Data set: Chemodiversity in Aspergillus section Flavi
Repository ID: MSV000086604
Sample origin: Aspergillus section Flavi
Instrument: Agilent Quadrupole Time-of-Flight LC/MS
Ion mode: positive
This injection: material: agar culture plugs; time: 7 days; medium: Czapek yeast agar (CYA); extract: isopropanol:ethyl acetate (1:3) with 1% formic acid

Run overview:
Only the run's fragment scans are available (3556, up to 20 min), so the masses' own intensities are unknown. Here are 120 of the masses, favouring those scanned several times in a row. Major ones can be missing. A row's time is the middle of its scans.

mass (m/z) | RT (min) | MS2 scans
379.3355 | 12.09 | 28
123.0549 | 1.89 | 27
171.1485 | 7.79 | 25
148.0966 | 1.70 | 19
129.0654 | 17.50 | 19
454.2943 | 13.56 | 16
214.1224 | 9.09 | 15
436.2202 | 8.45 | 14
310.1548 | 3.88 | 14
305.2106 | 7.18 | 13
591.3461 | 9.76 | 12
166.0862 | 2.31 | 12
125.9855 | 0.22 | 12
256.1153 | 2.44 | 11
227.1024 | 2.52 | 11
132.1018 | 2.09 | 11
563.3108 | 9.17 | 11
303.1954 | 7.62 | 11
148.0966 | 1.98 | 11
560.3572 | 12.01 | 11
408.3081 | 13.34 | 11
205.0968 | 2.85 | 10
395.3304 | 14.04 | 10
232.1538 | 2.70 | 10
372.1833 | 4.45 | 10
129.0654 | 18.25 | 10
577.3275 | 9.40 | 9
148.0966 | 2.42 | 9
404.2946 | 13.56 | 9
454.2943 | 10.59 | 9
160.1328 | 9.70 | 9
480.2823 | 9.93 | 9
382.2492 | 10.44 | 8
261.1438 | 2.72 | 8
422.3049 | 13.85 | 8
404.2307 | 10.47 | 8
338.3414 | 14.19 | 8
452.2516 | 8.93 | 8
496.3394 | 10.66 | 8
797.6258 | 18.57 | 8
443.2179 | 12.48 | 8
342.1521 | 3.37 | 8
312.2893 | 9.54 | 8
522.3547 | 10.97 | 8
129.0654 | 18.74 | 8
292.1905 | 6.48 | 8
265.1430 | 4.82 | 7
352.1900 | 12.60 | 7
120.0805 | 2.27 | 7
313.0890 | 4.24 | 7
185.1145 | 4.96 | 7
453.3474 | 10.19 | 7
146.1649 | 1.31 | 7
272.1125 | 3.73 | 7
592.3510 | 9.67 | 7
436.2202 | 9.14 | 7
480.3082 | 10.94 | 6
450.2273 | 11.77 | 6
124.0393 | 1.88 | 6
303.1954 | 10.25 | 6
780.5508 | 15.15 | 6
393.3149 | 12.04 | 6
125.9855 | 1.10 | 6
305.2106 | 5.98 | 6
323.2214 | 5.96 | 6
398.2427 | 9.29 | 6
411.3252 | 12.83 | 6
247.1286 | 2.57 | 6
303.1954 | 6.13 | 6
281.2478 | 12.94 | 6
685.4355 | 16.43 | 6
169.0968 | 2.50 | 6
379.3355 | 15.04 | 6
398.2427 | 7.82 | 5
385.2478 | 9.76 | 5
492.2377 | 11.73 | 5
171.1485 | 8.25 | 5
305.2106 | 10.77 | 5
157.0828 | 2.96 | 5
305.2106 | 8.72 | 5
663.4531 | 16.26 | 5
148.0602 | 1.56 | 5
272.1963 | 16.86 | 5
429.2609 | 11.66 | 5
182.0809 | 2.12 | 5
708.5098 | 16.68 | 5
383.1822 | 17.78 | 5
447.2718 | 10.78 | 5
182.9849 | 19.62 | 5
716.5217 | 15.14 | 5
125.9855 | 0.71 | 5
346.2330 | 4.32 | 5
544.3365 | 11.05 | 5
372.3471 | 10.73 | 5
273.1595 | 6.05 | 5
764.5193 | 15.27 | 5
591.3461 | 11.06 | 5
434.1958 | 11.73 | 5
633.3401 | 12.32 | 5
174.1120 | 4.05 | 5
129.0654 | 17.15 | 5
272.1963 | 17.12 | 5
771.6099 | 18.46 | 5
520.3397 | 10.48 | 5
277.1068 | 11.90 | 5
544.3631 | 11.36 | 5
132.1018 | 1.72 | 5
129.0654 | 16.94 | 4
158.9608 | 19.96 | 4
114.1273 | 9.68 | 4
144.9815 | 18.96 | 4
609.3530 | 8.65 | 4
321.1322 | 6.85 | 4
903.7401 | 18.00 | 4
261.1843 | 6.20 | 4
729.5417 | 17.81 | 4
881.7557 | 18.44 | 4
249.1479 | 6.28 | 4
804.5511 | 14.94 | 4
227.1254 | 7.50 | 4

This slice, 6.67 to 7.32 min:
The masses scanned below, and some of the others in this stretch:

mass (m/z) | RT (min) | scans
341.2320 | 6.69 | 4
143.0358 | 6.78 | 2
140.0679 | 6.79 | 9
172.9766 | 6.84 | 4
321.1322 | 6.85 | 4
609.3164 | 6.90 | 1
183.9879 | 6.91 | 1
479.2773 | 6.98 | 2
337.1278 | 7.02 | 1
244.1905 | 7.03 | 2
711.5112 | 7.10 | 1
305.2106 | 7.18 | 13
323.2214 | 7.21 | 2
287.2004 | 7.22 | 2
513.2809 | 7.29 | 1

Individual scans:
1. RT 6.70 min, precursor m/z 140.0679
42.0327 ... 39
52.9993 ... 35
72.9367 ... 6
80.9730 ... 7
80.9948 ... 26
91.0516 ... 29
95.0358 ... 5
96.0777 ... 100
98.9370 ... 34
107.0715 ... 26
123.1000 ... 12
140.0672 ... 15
Best ion formula, uncertain: C5H11NNaO2+. Confidence 0.70.
Fragment ions: 52.9993 = CH2NaO+ (loss of C4H9NO); 80.9948 = C2H2NaO2+ (loss of C3H9N); 96.0777 = C4H11NNa+ (loss of CO2); 140.0672 = C5H11NNaO2+ precursor

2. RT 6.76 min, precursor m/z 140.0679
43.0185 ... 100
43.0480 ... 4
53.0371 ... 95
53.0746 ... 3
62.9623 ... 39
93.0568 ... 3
Best ion formula, uncertain: C5H11NNaO2+. This scan alone may not settle the call.

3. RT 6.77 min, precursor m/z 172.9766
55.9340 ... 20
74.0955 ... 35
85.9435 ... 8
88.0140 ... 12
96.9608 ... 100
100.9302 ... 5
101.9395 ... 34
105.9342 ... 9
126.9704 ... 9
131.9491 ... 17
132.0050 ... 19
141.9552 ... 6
Likely inorganic or metal-containing ion. Confidence 0.80.

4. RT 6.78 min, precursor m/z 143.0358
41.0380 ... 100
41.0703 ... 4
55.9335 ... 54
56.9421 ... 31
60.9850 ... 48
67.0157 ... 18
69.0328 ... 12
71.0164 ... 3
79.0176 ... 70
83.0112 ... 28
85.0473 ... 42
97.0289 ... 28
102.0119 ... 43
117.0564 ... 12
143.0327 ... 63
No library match. Formula: undetermined. By mass alone: 79.0176 C5H3O+, 41.0380 C3H5+.

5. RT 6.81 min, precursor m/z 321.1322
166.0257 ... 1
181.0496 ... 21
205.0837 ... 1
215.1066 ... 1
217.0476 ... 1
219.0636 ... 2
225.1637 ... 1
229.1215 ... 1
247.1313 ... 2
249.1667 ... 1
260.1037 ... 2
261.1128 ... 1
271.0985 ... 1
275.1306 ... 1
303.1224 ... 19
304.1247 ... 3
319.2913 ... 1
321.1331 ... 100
Likely formula C17H20O6 ([M+H]+, ion C17H21O6+). Confidence 0.95.
Fragment ions: 181.0496 = C9H9O4+; 229.1215 = C15H17O2+ (loss of C2H4O4); 247.1313 = C15H19O3+ (loss of C2H2O3); 260.1037 = C15H16O4+•; 303.1224 = C17H19O5+ (loss of H2O); 321.1331 = C17H21O6+ precursor

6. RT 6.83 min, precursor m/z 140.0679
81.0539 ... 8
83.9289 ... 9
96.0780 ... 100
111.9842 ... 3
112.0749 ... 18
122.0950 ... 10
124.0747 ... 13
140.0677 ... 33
Best ion formula, uncertain: C5H11NNaO2+. Confidence 0.62.
Fragment ions: 96.0780 = C4H11NNa+ (loss of CO2); 140.0677 = C5H11NNaO2+ precursor

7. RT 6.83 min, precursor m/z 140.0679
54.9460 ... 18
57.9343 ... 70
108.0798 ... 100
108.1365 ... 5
Best ion formula, uncertain: C5H11NNaO2+. This scan alone may not settle the call.

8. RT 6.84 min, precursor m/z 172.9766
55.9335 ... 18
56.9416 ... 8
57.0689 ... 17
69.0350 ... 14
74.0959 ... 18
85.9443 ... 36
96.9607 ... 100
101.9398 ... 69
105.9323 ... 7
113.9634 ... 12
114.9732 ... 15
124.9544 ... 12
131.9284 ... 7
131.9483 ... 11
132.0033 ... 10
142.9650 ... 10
Likely inorganic or metal-containing ion. Confidence 0.80.

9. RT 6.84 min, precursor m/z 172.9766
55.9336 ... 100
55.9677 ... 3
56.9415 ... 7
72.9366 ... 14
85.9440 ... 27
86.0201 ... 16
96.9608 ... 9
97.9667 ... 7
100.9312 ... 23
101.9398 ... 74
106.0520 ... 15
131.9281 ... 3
Likely inorganic or metal-containing ion. Confidence 0.80.

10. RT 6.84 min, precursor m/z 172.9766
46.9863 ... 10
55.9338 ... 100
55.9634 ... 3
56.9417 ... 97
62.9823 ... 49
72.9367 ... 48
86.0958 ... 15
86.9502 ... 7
Likely inorganic or metal-containing ion. Confidence 0.80.

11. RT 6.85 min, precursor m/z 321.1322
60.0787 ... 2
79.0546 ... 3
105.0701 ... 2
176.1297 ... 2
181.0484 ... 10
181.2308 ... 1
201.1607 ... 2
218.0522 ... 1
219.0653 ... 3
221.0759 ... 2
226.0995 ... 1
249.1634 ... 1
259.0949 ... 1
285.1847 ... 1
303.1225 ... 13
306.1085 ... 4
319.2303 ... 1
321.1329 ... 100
Best ion formula, uncertain: C17H21O6+. Confidence 0.79.
Fragment ions: 79.0546 = C6H7+; 105.0701 = C8H9+; 181.0484 = C9H9O4+; 219.0653 = C12H11O4+; 259.0949 = C15H15O4+ (loss of C2H6O2); 303.1225 = C17H19O5+ (loss of H2O); 306.1085 = C16H18O6+•; 321.1329 = C17H21O6+ precursor

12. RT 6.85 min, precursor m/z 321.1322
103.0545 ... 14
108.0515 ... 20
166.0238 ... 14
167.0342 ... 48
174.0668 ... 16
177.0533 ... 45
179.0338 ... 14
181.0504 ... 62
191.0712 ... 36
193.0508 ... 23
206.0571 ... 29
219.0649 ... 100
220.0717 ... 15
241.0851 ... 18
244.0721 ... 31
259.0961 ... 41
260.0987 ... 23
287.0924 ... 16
Likely formula C17H20O6 ([M+H]+, ion C17H21O6+). Confidence 0.82.
Fragment ions: 103.0545 = C8H7+; 167.0342 = C8H7O4+; 174.0668 = C11H10O2+•; 177.0533 = C10H9O3+; 179.0338 = C9H7O4+; 206.0571 = C11H10O4+•; 219.0649 = C12H11O4+; 220.0717 = C12H12O4+•; 241.0851 = C15H13O3+; 244.0721 = C14H12O4+•; 259.0961 = C15H15O4+ (loss of C2H6O2)
Candidates for C17H20O6 [M+H]+, with the chance of each: Penithochromone C, COc1cc(O)c2c(=O)cc(CCCCCCC(=O)O)oc2c1, p=12%; COc1cc(OC)c2c(=O)cc(CCCCCC(=O)O)oc2c1 (in silico), p=5%; none of these, p=83%

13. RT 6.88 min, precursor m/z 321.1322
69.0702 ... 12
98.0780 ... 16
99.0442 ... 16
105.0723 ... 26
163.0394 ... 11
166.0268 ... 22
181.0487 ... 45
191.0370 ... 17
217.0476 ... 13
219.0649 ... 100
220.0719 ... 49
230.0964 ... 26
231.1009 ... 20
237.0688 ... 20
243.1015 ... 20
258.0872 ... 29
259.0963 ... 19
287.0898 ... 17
Likely formula C17H20O6 ([M+H]+, ion C17H21O6+). Confidence 0.73.
Fragment ions: 69.0702 = C5H9+; 99.0442 = C5H7O2+; 163.0394 = C9H7O3+; 181.0487 = C9H9O4+; 219.0649 = C12H11O4+; 220.0719 = C12H12O4+•; 231.1009 = C14H15O3+ (loss of C3H6O3); 243.1015 = C15H15O3+ (loss of C2H6O3); 258.0872 = C15H14O4+•; 259.0963 = C15H15O4+ (loss of C2H6O2); 287.0898 = C16H15O5+

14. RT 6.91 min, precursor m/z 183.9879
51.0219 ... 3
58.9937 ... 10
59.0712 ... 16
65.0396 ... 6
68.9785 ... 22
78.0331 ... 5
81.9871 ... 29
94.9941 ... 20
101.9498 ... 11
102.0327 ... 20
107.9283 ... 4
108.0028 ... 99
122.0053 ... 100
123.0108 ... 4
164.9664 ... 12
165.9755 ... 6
Best ion formula, uncertain: C7H6NOS2+. This spectrum alone may not be enough to confirm it. Confidence 0.71.
Fragment ions: 68.9785 = C3HS+; 78.0331 = C5H4N+; 81.9871 = C4H2S+•; 94.9941 = C5H3S+ (loss of C2H3NOS); 102.0327 = C7H4N+ (loss of H2OS2); 108.0028 = C6H4S+•; 122.0053 = C6H4NS+ (loss of CH2OS)
Candidates for C7H5NOS2 [M+H]+, with the chance of each: 2-hydroxysulfanyl-1,3-benzothiazole, OSc1nc2ccccc2s1, p=37%; none of these, p=63%

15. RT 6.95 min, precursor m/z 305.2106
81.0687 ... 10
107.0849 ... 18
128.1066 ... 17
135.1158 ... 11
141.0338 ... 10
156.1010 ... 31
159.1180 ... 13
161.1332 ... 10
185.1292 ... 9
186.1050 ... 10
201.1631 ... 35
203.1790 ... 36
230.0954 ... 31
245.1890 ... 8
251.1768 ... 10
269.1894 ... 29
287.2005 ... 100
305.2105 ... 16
The ion is C19H29O3+. Confidence 1.00.
Fragment ions: 81.0687 = C6H9+; 107.0849 = C8H11+; 135.1158 = C10H15+; 201.1631 = C15H21+; 203.1790 = C15H23+; 245.1890 = C17H25O+ (loss of C2H4O2); 269.1894 = C19H25O+ (loss of 2 H2O); 287.2005 = C19H27O2+ (loss of H2O); 305.2105 = C19H29O3+ precursor
Candidates for C19H28O3 [M+H]+, with the chance of each: 7a hydroxy dhea, CC12CCC3C(C(O)C=C4CC(O)CCC43C)C1CCC2=O, p=10%; 3beta-hydroxy-5alpha,6alpha-epoxyandrostane-17-one, CC12CCC3C(CC4OC45CC(O)CCC35C)C1CCC2=O, p=7%; none of these, p=83%

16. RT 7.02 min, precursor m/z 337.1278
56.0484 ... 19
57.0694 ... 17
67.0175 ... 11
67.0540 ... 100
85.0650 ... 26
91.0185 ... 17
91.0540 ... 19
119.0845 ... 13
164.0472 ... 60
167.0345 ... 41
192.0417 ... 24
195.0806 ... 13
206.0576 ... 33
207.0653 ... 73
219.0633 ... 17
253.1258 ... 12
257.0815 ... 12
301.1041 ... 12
Likely formula C17H20O7 ([M+H]+, ion C17H21O7+). Confidence 0.73.
Fragment ions: 57.0694 = C4H9+; 67.0175 = C4H3O+; 67.0540 = C5H7+; 85.0650 = C5H9O+; 91.0540 = C7H7+; 119.0845 = C9H11+; 164.0472 = C9H8O3+•; 192.0417 = C10H8O4+•; 195.0806 = C14H11O+; 206.0576 = C11H10O4+•; 207.0653 = C11H11O4+

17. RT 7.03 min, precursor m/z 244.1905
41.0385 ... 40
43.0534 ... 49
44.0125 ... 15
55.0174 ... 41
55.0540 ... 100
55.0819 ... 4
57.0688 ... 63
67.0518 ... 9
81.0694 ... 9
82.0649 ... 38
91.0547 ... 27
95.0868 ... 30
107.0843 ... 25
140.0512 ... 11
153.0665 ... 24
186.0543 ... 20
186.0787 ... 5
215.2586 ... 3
Likely formula C13H25NO3 ([M+H]+, ion C13H26NO3+). Confidence 0.91. Likely class: Fatty Acyls.
Fragment ions: 41.0385 = C3H5+; 43.0534 = C3H7+; 44.0125 = CH2NO+; 55.0174 = C3H3O+; 55.0540 = C4H7+; 57.0688 = C4H9+; 81.0694 = C6H9+; 82.0649 = C5H8N+; 91.0547 = C7H7+; 107.0843 = C8H11+
Candidates for C13H25NO3 [M+H]+, with the chance of each: 13-amino-13-oxotridecanoic acid, NC(=O)CCCCCCCCCCCC(=O)O (in silico), p=14%; none of these, p=86%

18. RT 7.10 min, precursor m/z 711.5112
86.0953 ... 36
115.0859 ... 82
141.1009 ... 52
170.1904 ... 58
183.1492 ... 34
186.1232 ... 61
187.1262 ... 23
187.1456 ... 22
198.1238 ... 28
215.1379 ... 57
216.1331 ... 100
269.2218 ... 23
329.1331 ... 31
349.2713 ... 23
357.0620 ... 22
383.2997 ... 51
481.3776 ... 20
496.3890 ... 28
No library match. Formula: undetermined. By mass alone: 170.1904 C11H24N+, 115.0859 C5H11N2O+.

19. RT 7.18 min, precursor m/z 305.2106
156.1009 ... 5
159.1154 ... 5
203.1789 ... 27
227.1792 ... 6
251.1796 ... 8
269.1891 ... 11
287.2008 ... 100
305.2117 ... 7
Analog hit: 12-Ketolithocholic acid | CC(CCC(=O)O)C1CCC2C3CCC4CC(O)CCC4(C)C3CC(=O)C12C | [M+H-H2O]+ | delta -68.0626 | -C5H8. 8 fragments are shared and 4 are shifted. That gives C19H29O3+. The link is tentative.
Fragment ions: 159.1154 = C12H15+; 227.1792 = C17H23+ (loss of C2H6O3); 251.1796 = C19H23+ (loss of 3 H2O); 269.1891 = C19H25O+ (loss of 2 H2O); 287.2008 = C19H27O2+ (loss of H2O); 305.2117 = C19H29O3+ precursor

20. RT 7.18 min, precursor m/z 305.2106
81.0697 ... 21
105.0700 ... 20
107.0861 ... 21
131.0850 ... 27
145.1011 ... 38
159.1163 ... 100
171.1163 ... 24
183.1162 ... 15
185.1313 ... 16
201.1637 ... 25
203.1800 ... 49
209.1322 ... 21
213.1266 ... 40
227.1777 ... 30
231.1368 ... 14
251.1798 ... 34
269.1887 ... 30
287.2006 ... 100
The ion is C19H29O3+. Confidence 1.00.
Fragment ions: 81.0697 = C6H9+; 105.0700 = C8H9+; 107.0861 = C8H11+; 131.0850 = C10H11+; 145.1011 = C11H13+; 159.1163 = C12H15+; 171.1163 = C13H15+; 185.1313 = C14H17+; 201.1637 = C15H21+; 209.1322 = C16H17+; 231.1368 = C15H19O2+ (loss of C4H10O); 251.1798 = C19H23+ (loss of 3 H2O); 269.1887 = C19H25O+ (loss of 2 H2O); 287.2006 = C19H27O2+ (loss of H2O)
Candidates for C19H28O3 [M+H]+, with the chance of each: CC1C=CC2=CCCCCC2C1CCC1CC(O)CC(=O)O1, p=9%; CC1CCC2C(C=CC(C)C2CCC2CC(=O)CC(=O)O2)C1 (in silico), p=8%; none of these, p=83%

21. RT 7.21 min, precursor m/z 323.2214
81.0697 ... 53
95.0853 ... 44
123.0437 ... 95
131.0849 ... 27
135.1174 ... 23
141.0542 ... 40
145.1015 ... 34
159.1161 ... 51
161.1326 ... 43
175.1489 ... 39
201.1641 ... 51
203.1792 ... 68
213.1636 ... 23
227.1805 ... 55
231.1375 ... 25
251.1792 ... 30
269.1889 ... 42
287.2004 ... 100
Likely formula C19H30O4 ([M+H]+, ion C19H31O4+). Confidence 0.82.
Fragment ions: 81.0697 = C6H9+; 95.0853 = C7H11+; 123.0437 = C7H7O2+; 131.0849 = C10H11+; 135.1174 = C10H15+; 141.0542 = C7H9O3+; 145.1015 = C11H13+; 159.1161 = C12H15+; 161.1326 = C12H17+; 201.1641 = C15H21+; 203.1792 = C15H23+; 213.1636 = C16H21+; 251.1792 = C19H23+; 269.1889 = C19H25O+ (loss of 3 H2O); 287.2004 = C19H27O2+ (loss of 2 H2O)
Candidates for C19H30O4 [M+H]+, with the chance of each: monacolin L acid, CC1C=C2C=CC(C)C(CCC(O)CC(O)CC(=O)O)C2CC1, p=27%; none of these, p=73%

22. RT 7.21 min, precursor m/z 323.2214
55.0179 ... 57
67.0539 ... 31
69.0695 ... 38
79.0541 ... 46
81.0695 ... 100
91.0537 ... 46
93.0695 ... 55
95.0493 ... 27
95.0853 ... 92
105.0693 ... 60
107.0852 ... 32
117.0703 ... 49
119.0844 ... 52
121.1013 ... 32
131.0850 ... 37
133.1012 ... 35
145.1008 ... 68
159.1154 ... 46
Likely formula C19H30O4 ([M+H]+, ion C19H31O4+). Confidence 0.95.
Fragment ions: 55.0179 = C3H3O+; 67.0539 = C5H7+; 69.0695 = C5H9+; 79.0541 = C6H7+; 81.0695 = C6H9+; 91.0537 = C7H7+; 93.0695 = C7H9+; 95.0493 = C6H7O+; 95.0853 = C7H11+; 105.0693 = C8H9+; 107.0852 = C8H11+; 117.0703 = C9H9+; 119.0844 = C9H11+; 121.1013 = C9H13+; 131.0850 = C10H11+; 133.1012 = C10H13+; 145.1008 = C11H13+

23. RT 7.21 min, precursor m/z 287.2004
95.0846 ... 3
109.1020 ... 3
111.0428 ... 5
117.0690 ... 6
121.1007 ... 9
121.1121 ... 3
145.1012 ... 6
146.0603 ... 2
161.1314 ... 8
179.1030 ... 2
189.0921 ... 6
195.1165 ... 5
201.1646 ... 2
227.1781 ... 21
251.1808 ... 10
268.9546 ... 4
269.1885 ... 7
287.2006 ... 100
The ion is C19H27O2+. Confidence 0.94.
Fragment ions: 95.0846 = C7H11+; 117.0690 = C9H9+; 121.1007 = C9H13+; 145.1012 = C11H13+; 161.1314 = C12H17+; 227.1781 = C17H23+ (loss of C2H4O2); 269.1885 = C19H25O+ (loss of H2O); 287.2006 = C19H27O2+ precursor

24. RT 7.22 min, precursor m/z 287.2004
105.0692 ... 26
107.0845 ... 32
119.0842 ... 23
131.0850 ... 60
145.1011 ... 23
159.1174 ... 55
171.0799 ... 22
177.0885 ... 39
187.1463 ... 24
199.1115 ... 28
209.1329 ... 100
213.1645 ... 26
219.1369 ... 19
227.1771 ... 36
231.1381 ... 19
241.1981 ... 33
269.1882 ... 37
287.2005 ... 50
The ion is C19H27O2+. Confidence 0.99.
Fragment ions: 105.0692 = C8H9+; 107.0845 = C8H11+; 131.0850 = C10H11+; 145.1011 = C11H13+; 159.1174 = C12H15+; 171.0799 = C12H11O+; 199.1115 = C14H15O+ (loss of C5H12O); 209.1329 = C16H17+; 219.1369 = C14H19O2+ (loss of C5H8); 231.1381 = C15H19O2+ (loss of C4H8); 287.2005 = C19H27O2+ precursor
Candidates for C19H26O2 [M+H]+, with the chance of each: CC1=CC2=CCC3C4COC(=O)C4(C)CCC3C2(C)CC1, p=7%; C=C=CCCC1C(=O)OCC2C(=C)CCC=C(C)CCC21, p=5%; CC12CCC3C(CCC4CC(=O)CCC43C)C1C=CC2=O, p=4%; none of these, p=84%

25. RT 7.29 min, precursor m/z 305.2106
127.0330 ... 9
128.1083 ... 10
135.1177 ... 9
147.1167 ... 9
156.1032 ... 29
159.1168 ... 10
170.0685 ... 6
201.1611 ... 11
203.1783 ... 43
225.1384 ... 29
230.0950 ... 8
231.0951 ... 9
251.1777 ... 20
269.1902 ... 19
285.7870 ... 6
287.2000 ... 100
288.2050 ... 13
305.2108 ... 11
Likely formula C19H28O3 ([M+H]+, ion C19H29O3+). Confidence 0.90. Likely class: Steroids and steroid derivatives.
Fragment ions: 147.1167 = C11H15+; 159.1168 = C12H15+; 203.1783 = C15H23+; 269.1902 = C19H25O+ (loss of 2 H2O); 287.2000 = C19H27O2+ (loss of H2O); 305.2108 = C19H29O3+ precursor
Candidates for C19H28O3 [M+H]+, with the chance of each: 7a hydroxy dhea, CC12CCC3C(C(O)C=C4CC(O)CCC43C)C1CCC2=O, p=26%; 11-Ketoandrosterone, CC12CC(=O)C3C(CCC4CC(O)CCC43C)C1CCC2=O, p=7%; none of these, p=67%

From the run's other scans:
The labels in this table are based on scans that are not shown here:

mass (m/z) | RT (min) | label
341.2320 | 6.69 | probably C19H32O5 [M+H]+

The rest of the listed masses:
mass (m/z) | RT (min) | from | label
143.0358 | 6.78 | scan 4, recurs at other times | unknown (perhaps background, or a peak's tail)
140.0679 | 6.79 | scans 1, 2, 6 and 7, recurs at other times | tentatively C5H11NNaO2+ (perhaps background, or a peak's tail)
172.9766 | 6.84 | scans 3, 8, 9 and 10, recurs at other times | probably an inorganic or metal-containing ion (perhaps background, or a peak's tail)
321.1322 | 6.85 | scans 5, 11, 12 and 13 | probably C17H20O6 [M+H]+
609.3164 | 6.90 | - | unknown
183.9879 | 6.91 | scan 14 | tentatively C7H6NOS2+
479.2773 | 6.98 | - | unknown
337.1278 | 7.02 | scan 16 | probably C17H20O7 [M+H]+
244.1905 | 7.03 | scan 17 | probably C13H25NO3 [M+H]+
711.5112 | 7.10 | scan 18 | unknown
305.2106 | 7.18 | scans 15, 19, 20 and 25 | probably C19H28O3 [M+H]+
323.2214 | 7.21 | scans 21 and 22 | probably C19H30O4 [M+H]+
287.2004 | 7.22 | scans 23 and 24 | C19H27O2+
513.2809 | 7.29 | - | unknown